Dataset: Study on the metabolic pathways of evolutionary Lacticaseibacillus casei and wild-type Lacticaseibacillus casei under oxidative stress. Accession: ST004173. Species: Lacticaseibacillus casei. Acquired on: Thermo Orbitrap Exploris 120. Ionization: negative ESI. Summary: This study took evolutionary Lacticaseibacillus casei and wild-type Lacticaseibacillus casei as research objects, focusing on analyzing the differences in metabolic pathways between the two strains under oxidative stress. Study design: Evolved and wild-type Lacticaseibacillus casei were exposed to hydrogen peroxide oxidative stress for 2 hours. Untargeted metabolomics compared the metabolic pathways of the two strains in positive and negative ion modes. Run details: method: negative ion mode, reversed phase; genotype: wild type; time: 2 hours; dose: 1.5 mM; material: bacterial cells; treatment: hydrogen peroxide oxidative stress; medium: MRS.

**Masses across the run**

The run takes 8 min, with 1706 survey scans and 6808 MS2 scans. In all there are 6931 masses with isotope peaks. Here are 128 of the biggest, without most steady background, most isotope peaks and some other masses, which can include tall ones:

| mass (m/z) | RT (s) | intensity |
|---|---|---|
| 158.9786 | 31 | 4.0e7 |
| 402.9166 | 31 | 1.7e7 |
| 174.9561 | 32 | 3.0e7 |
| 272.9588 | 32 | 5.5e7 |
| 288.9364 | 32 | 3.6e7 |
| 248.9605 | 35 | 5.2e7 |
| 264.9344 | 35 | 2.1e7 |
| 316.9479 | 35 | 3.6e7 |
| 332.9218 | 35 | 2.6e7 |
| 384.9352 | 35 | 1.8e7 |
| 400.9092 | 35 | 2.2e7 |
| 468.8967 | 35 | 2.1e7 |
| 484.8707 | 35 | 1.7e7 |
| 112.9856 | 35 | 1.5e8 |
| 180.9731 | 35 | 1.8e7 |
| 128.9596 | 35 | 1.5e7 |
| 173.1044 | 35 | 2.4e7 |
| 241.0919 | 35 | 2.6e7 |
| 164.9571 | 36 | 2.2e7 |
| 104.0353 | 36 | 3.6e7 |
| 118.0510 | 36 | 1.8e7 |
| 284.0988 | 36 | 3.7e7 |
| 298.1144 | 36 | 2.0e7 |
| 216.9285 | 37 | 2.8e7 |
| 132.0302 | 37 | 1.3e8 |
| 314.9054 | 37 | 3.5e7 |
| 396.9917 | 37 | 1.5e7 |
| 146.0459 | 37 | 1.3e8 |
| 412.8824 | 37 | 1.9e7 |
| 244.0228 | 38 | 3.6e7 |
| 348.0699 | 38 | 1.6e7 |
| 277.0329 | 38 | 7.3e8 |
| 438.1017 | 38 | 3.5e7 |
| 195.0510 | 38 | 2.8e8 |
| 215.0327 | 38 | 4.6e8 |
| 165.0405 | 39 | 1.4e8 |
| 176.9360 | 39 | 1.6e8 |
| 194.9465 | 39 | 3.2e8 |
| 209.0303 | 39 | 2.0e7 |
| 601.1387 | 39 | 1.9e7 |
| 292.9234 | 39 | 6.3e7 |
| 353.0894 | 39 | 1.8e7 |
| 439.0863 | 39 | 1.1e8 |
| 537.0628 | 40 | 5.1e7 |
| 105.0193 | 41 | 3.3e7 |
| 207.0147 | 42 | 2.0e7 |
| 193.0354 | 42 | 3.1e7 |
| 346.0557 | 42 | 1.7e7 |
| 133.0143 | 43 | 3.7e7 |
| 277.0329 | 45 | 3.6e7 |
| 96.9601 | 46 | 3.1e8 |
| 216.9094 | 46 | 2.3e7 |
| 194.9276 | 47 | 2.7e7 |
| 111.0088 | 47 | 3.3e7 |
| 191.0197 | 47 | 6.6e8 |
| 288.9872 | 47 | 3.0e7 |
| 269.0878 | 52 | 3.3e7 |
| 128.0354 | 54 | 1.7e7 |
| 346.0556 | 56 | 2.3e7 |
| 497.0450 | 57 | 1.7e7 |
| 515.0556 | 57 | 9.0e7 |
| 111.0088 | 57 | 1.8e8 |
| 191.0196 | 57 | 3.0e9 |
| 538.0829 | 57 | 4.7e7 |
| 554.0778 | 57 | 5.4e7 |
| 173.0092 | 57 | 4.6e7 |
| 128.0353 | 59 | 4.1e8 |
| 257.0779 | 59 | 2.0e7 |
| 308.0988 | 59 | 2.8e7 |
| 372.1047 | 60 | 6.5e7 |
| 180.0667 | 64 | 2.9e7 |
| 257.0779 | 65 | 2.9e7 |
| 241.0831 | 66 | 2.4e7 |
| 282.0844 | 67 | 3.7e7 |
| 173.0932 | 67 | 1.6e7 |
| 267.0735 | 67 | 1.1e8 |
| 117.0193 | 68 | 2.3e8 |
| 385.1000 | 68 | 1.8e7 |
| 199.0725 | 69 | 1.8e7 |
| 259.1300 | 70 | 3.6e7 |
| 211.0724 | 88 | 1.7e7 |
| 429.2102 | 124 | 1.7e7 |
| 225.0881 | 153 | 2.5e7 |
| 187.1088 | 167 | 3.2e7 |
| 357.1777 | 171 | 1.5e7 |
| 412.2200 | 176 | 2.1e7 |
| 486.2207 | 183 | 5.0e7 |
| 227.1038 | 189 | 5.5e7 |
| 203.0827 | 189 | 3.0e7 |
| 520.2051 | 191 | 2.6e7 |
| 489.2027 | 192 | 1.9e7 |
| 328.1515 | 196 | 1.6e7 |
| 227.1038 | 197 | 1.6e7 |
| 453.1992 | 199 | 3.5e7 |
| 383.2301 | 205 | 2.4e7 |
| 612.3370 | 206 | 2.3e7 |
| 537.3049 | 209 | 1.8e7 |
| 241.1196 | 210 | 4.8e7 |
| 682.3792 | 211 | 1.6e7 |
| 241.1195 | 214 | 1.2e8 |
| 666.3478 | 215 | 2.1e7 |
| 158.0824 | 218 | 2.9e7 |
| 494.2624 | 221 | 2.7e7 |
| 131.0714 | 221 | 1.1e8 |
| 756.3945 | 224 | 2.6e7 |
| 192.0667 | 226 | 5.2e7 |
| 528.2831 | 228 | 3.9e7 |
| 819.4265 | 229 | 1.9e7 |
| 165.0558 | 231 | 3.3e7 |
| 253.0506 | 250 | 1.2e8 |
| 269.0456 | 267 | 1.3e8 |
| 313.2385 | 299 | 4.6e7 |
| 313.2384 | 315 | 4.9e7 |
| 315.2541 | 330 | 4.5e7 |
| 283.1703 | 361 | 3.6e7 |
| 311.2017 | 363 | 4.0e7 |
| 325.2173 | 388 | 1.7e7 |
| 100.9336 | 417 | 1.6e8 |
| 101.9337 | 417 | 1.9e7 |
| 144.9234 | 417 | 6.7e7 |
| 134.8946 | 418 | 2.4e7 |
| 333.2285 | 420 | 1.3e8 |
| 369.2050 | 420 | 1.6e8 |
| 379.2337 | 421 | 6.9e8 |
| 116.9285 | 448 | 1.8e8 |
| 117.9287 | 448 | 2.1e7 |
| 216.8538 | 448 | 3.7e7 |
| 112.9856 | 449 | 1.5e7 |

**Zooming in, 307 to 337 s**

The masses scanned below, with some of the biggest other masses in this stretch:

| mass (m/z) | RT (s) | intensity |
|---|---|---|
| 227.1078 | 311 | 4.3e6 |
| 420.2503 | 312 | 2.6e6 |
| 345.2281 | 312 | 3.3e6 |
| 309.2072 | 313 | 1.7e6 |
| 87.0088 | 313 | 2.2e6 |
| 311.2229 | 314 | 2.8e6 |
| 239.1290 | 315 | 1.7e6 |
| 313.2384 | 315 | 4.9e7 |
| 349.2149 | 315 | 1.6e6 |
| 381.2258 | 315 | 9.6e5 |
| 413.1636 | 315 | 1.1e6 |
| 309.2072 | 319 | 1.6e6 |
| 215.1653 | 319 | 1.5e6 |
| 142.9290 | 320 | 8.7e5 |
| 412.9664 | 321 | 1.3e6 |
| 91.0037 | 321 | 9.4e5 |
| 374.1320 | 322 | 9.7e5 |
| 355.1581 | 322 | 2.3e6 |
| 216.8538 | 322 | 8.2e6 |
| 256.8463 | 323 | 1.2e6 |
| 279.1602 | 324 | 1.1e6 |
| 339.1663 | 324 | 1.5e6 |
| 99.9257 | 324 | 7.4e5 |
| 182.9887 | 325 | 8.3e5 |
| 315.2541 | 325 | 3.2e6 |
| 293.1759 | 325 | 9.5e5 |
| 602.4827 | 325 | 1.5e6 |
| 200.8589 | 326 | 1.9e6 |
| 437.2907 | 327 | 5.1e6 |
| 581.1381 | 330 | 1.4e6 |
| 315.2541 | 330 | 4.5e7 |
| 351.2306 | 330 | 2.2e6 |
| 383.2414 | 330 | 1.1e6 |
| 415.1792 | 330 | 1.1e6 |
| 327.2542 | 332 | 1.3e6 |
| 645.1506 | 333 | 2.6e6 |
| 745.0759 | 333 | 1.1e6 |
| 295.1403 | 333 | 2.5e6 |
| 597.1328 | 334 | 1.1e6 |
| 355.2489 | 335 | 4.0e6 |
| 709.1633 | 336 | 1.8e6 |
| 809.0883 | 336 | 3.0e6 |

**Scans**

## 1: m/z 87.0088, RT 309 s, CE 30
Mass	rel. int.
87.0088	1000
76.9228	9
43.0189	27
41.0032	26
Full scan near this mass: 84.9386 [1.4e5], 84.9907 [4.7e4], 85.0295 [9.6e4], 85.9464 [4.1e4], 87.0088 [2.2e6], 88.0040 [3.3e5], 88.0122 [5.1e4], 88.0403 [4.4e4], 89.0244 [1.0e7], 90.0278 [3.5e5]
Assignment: Ion formula C3H3O3-; adduct and structure open. (p = 1.00).
Peak assignments:
  m/z 87.0088 C3H3O3- (precursor)
  m/z 43.0189 C2H3O- (loss of CO2)
  m/z 41.0032 C2HO- (loss of CH2O2)

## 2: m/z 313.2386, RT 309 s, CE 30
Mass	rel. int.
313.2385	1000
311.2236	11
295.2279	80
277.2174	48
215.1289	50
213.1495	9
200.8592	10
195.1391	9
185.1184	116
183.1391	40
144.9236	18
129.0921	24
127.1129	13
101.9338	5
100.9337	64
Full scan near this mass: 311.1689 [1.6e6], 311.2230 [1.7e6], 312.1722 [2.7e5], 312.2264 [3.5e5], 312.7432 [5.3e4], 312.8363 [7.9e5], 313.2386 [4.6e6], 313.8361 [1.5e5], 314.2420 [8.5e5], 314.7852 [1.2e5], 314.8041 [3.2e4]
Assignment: C18H33O4-; most likely C18H34O4 as [M-H]-. No structure assigned. (p = 0.97).
Peak assignments:
  m/z 313.2385 C18H33O4- (precursor)
  m/z 295.2279 C18H31O3- (loss of H2O)
  m/z 277.2174 C18H29O2- (loss of 2 H2O)
  m/z 215.1289 C11H19O4- (loss of C7H14)
  m/z 213.1495 C12H21O3- (loss of C6H12O)
  m/z 195.1391 C12H19O2- (loss of C6H14O2)
  m/z 185.1184 C10H17O3- (loss of C8H16O)
  m/z 183.1391 C11H19O2- (loss of C7H14O2)
  m/z 129.0921 C7H13O2- (loss of C11H20O2)
  m/z 127.1129 C8H15O- (loss of C10H18O3)
Structure candidates for C18H34O4 [M-H]-, most likely first:
  0.16 9-hydroxy-9-(5-pentyloxolan-2-yl)nonanoic acid, CCCCCC1CCC(C(O)CCCCCCCC(=O)O)O1
  0.08 9-hydroxy-11-(3-pentyloxiran-2-yl)undecanoic acid, CCCCCC1OC1CCC(O)CCCCCCCC(=O)O
  0.04 CCCCCC(O)C1CCC(CCCCCCCC(=O)O)O1 (in silico)
  0.72 not listed

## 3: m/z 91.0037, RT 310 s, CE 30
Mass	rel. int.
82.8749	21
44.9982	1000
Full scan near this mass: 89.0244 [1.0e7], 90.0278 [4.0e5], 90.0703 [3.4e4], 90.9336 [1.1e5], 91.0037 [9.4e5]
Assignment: Ion formula C2H3O4-; adduct and structure open. (p = 0.92).
Peak assignments:
  m/z 44.9982 CHO2- (loss of CH2O2)

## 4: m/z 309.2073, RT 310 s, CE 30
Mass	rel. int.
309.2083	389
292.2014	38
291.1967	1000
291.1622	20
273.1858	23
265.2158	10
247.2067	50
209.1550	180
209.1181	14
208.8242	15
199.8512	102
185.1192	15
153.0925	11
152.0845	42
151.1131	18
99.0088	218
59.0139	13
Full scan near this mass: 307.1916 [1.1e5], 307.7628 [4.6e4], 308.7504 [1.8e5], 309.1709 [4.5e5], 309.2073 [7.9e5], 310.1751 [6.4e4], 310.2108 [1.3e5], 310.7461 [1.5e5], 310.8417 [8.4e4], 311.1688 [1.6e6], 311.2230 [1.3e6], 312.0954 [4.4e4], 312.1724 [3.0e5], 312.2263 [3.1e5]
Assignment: C18H29O4-; most likely C18H30O4 as [M-H]-. No structure assigned. (p = 0.98).
Peak assignments:
  m/z 309.2083 C18H29O4- (precursor)
  m/z 291.1967 C18H27O3- (loss of H2O)
  m/z 247.2067 C17H27O- (loss of CH2O3)
  m/z 209.1550 C13H21O2- (loss of C5H8O2)
  m/z 99.0088 C4H3O3-

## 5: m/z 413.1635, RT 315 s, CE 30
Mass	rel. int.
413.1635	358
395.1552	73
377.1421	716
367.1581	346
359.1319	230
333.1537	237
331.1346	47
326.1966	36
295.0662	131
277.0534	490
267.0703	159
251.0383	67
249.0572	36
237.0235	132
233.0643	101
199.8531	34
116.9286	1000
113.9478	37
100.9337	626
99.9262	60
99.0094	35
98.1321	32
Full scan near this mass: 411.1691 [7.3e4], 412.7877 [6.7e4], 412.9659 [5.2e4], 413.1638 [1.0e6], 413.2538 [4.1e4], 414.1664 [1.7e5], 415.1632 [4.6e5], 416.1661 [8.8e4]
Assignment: Mass differences fit 2 H2O to 377.1421, CH2O2 to 367.1581, 3 H2O to 359.1319.

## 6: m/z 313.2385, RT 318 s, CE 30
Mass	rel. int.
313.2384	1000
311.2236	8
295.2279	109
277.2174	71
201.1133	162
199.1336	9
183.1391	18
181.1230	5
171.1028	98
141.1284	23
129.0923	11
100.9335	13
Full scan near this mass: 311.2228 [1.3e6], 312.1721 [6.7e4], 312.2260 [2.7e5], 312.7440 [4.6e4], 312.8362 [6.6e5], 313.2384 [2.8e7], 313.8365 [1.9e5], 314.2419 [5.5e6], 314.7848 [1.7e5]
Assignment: Ion formula C18H33O4-; adduct and structure open. (p = 1.00). Likely class: Fatty Acyls.
Peak assignments:
  m/z 313.2384 C18H33O4- (precursor)
  m/z 295.2279 C18H31O3- (loss of H2O)
  m/z 277.2174 C18H29O2- (loss of 2 H2O)
  m/z 201.1133 C10H17O4- (loss of C8H16)
  m/z 199.1336 C11H19O3- (loss of C7H14O)
  m/z 183.1391 C11H19O2- (loss of C7H14O2)
  m/z 171.1028 C9H15O3- (loss of C9H18O)
  m/z 141.1284 C9H17O- (loss of C9H16O3)
  m/z 129.0923 C7H13O2- (loss of C11H20O2)

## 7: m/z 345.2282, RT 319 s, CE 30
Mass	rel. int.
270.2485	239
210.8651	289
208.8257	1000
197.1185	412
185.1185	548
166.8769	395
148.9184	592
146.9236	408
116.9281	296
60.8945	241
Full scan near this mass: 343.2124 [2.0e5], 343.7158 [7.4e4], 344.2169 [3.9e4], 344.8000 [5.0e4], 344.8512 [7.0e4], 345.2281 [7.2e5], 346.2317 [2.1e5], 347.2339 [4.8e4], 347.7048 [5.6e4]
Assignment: Tentative composition C18H33O6-. Much of the strong signal is not assigned to this ion.

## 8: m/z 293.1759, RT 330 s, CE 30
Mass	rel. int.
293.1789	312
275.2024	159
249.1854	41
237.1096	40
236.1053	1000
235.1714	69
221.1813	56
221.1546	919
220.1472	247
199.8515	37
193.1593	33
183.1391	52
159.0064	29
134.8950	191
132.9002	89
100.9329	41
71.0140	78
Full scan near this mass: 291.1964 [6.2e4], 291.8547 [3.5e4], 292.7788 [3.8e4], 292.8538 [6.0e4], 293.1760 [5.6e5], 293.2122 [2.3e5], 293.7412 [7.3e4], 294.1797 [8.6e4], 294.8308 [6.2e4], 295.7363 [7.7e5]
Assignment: Formula candidates: C17H25O4- 0.93. Assuming C17H25O4-: fragment formulas: 249.1854 C16H25O2-, 235.1714 C15H23O2-, 221.1546 C14H21O2-, 183.1391 C11H19O2-, 71.0140 C3H3O2-.

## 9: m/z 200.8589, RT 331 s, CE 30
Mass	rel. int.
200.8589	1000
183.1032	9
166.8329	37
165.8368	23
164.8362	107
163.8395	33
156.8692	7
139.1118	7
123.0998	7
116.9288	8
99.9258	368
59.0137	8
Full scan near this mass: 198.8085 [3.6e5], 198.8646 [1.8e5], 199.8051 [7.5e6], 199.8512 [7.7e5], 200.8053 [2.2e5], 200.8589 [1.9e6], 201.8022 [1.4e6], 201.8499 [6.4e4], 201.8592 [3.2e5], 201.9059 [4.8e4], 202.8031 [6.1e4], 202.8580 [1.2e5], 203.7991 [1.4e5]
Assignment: Reads as inorganic or metal-containing ion. (p = 0.80)

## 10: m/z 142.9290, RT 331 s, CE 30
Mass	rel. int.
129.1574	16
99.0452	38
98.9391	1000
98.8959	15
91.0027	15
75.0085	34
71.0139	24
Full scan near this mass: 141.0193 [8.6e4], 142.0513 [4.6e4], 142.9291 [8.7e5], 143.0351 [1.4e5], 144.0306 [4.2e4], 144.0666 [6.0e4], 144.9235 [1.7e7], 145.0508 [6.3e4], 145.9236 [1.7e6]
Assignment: Reads as inorganic or metal-containing ion. (p = 0.80)

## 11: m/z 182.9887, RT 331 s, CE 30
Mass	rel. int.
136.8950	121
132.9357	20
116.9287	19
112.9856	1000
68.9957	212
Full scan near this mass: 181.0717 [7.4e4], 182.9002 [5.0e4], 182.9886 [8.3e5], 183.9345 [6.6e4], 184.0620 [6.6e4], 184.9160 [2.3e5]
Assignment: Reads as inorganic or metal-containing ion. (p = 0.80)

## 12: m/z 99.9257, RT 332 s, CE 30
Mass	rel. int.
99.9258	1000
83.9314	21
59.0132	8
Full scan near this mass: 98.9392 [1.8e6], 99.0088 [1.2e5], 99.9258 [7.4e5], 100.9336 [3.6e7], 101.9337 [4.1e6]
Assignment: Reads as inorganic or metal-containing ion. A better scan would help confirm this. (p = 0.78)

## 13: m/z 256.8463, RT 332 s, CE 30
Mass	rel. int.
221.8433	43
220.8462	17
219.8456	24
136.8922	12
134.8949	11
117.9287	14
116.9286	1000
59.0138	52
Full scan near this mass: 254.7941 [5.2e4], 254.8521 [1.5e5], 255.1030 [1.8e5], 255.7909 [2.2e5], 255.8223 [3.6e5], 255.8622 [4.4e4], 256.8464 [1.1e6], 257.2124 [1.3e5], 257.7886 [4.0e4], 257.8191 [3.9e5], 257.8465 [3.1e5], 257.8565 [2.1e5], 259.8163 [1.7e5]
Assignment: Reads as inorganic or metal-containing ion. (p = 0.80)

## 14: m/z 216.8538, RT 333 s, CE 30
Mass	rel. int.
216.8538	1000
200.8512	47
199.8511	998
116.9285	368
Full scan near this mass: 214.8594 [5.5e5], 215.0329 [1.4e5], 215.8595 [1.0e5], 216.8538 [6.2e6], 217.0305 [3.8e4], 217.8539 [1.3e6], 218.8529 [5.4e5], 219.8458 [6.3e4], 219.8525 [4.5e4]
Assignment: Reads as inorganic or metal-containing ion. (p = 0.80)

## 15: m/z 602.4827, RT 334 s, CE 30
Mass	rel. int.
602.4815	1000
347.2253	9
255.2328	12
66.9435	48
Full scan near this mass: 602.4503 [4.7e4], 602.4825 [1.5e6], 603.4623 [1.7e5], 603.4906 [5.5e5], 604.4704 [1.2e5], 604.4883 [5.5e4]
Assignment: Tentative composition C34H68NO5S-.

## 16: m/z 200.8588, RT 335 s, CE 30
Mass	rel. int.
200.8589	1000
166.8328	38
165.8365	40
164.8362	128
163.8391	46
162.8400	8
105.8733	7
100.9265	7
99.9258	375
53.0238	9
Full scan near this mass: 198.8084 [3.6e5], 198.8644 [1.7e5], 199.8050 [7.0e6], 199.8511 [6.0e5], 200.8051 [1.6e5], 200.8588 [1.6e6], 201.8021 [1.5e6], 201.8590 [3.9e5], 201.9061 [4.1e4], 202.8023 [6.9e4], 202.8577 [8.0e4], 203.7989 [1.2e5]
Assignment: Reads as inorganic or metal-containing ion. (p = 0.80)

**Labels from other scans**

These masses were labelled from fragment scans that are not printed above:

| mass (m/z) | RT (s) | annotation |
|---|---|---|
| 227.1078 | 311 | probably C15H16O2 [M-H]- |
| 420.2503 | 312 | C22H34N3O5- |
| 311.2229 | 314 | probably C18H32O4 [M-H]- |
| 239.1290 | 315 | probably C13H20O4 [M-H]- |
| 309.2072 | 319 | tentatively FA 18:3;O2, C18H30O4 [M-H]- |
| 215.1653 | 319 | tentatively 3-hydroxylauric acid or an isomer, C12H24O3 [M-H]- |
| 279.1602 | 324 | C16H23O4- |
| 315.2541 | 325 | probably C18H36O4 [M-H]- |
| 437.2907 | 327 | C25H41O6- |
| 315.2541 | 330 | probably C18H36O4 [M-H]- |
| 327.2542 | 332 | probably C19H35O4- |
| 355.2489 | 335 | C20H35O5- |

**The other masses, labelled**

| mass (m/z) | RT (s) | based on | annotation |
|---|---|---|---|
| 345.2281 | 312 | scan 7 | tentatively C18H33O6- (the spectrum may be mixed) |
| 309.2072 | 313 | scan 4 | probably C18H30O4 [M-H]- |
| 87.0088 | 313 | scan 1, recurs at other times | C3H3O3- (perhaps background, or a peak's tail) |
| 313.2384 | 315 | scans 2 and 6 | probably C18H34O4 [M-H]- |
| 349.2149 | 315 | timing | probably [M+Cl]- of the molecule that gives 313.2384 (C18H34O4) |
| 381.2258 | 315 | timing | probably [M-H+HCOONa]- of the molecule that gives 313.2384 (C18H34O4) |
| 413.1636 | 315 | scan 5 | unassigned |
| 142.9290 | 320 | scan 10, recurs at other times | probably an inorganic or metal-containing ion (perhaps background, or a peak's tail) |
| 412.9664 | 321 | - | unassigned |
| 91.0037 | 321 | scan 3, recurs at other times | C2H3O4- (perhaps background, or a peak's tail) |
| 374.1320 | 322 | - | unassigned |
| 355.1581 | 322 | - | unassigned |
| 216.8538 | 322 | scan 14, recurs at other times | probably an inorganic or metal-containing ion (perhaps background, or a peak's tail) |
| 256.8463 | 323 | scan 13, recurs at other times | probably an inorganic or metal-containing ion (perhaps background, or a peak's tail) |
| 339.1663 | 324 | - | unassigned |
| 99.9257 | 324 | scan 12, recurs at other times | probably an inorganic or metal-containing ion (perhaps background, or a peak's tail) |
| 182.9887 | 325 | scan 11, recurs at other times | probably an inorganic or metal-containing ion (perhaps background, or a peak's tail) |
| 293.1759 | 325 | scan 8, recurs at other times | unassigned (perhaps background, or a peak's tail) |
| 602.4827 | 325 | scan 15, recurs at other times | tentatively C34H68NO5S- (perhaps background, or a peak's tail) |
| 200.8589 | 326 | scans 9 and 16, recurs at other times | probably an inorganic or metal-containing ion (perhaps background, or a peak's tail) |
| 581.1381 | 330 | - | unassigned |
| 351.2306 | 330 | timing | probably [M+Cl]- of the molecule that gives 315.2541 (C18H36O4) |
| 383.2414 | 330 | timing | probably [M-H+HCOONa]- of the molecule that gives 315.2541 (C18H36O4) |
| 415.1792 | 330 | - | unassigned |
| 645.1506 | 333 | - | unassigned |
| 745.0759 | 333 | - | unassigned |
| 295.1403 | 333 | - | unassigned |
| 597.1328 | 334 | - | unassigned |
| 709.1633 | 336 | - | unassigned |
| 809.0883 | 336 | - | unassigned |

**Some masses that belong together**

- At 315 s, 3 masses probably come from one molecule, C18H34O4: 313.2384 [M-H]-, 349.2149 [M+Cl]- and 381.2258 [M-H+HCOONa]-.
- At 330 s, 3 masses probably come from one molecule, C18H36O4: 315.2541 [M-H]-, 351.2306 [M+Cl]- and 383.2414 [M-H+HCOONa]-.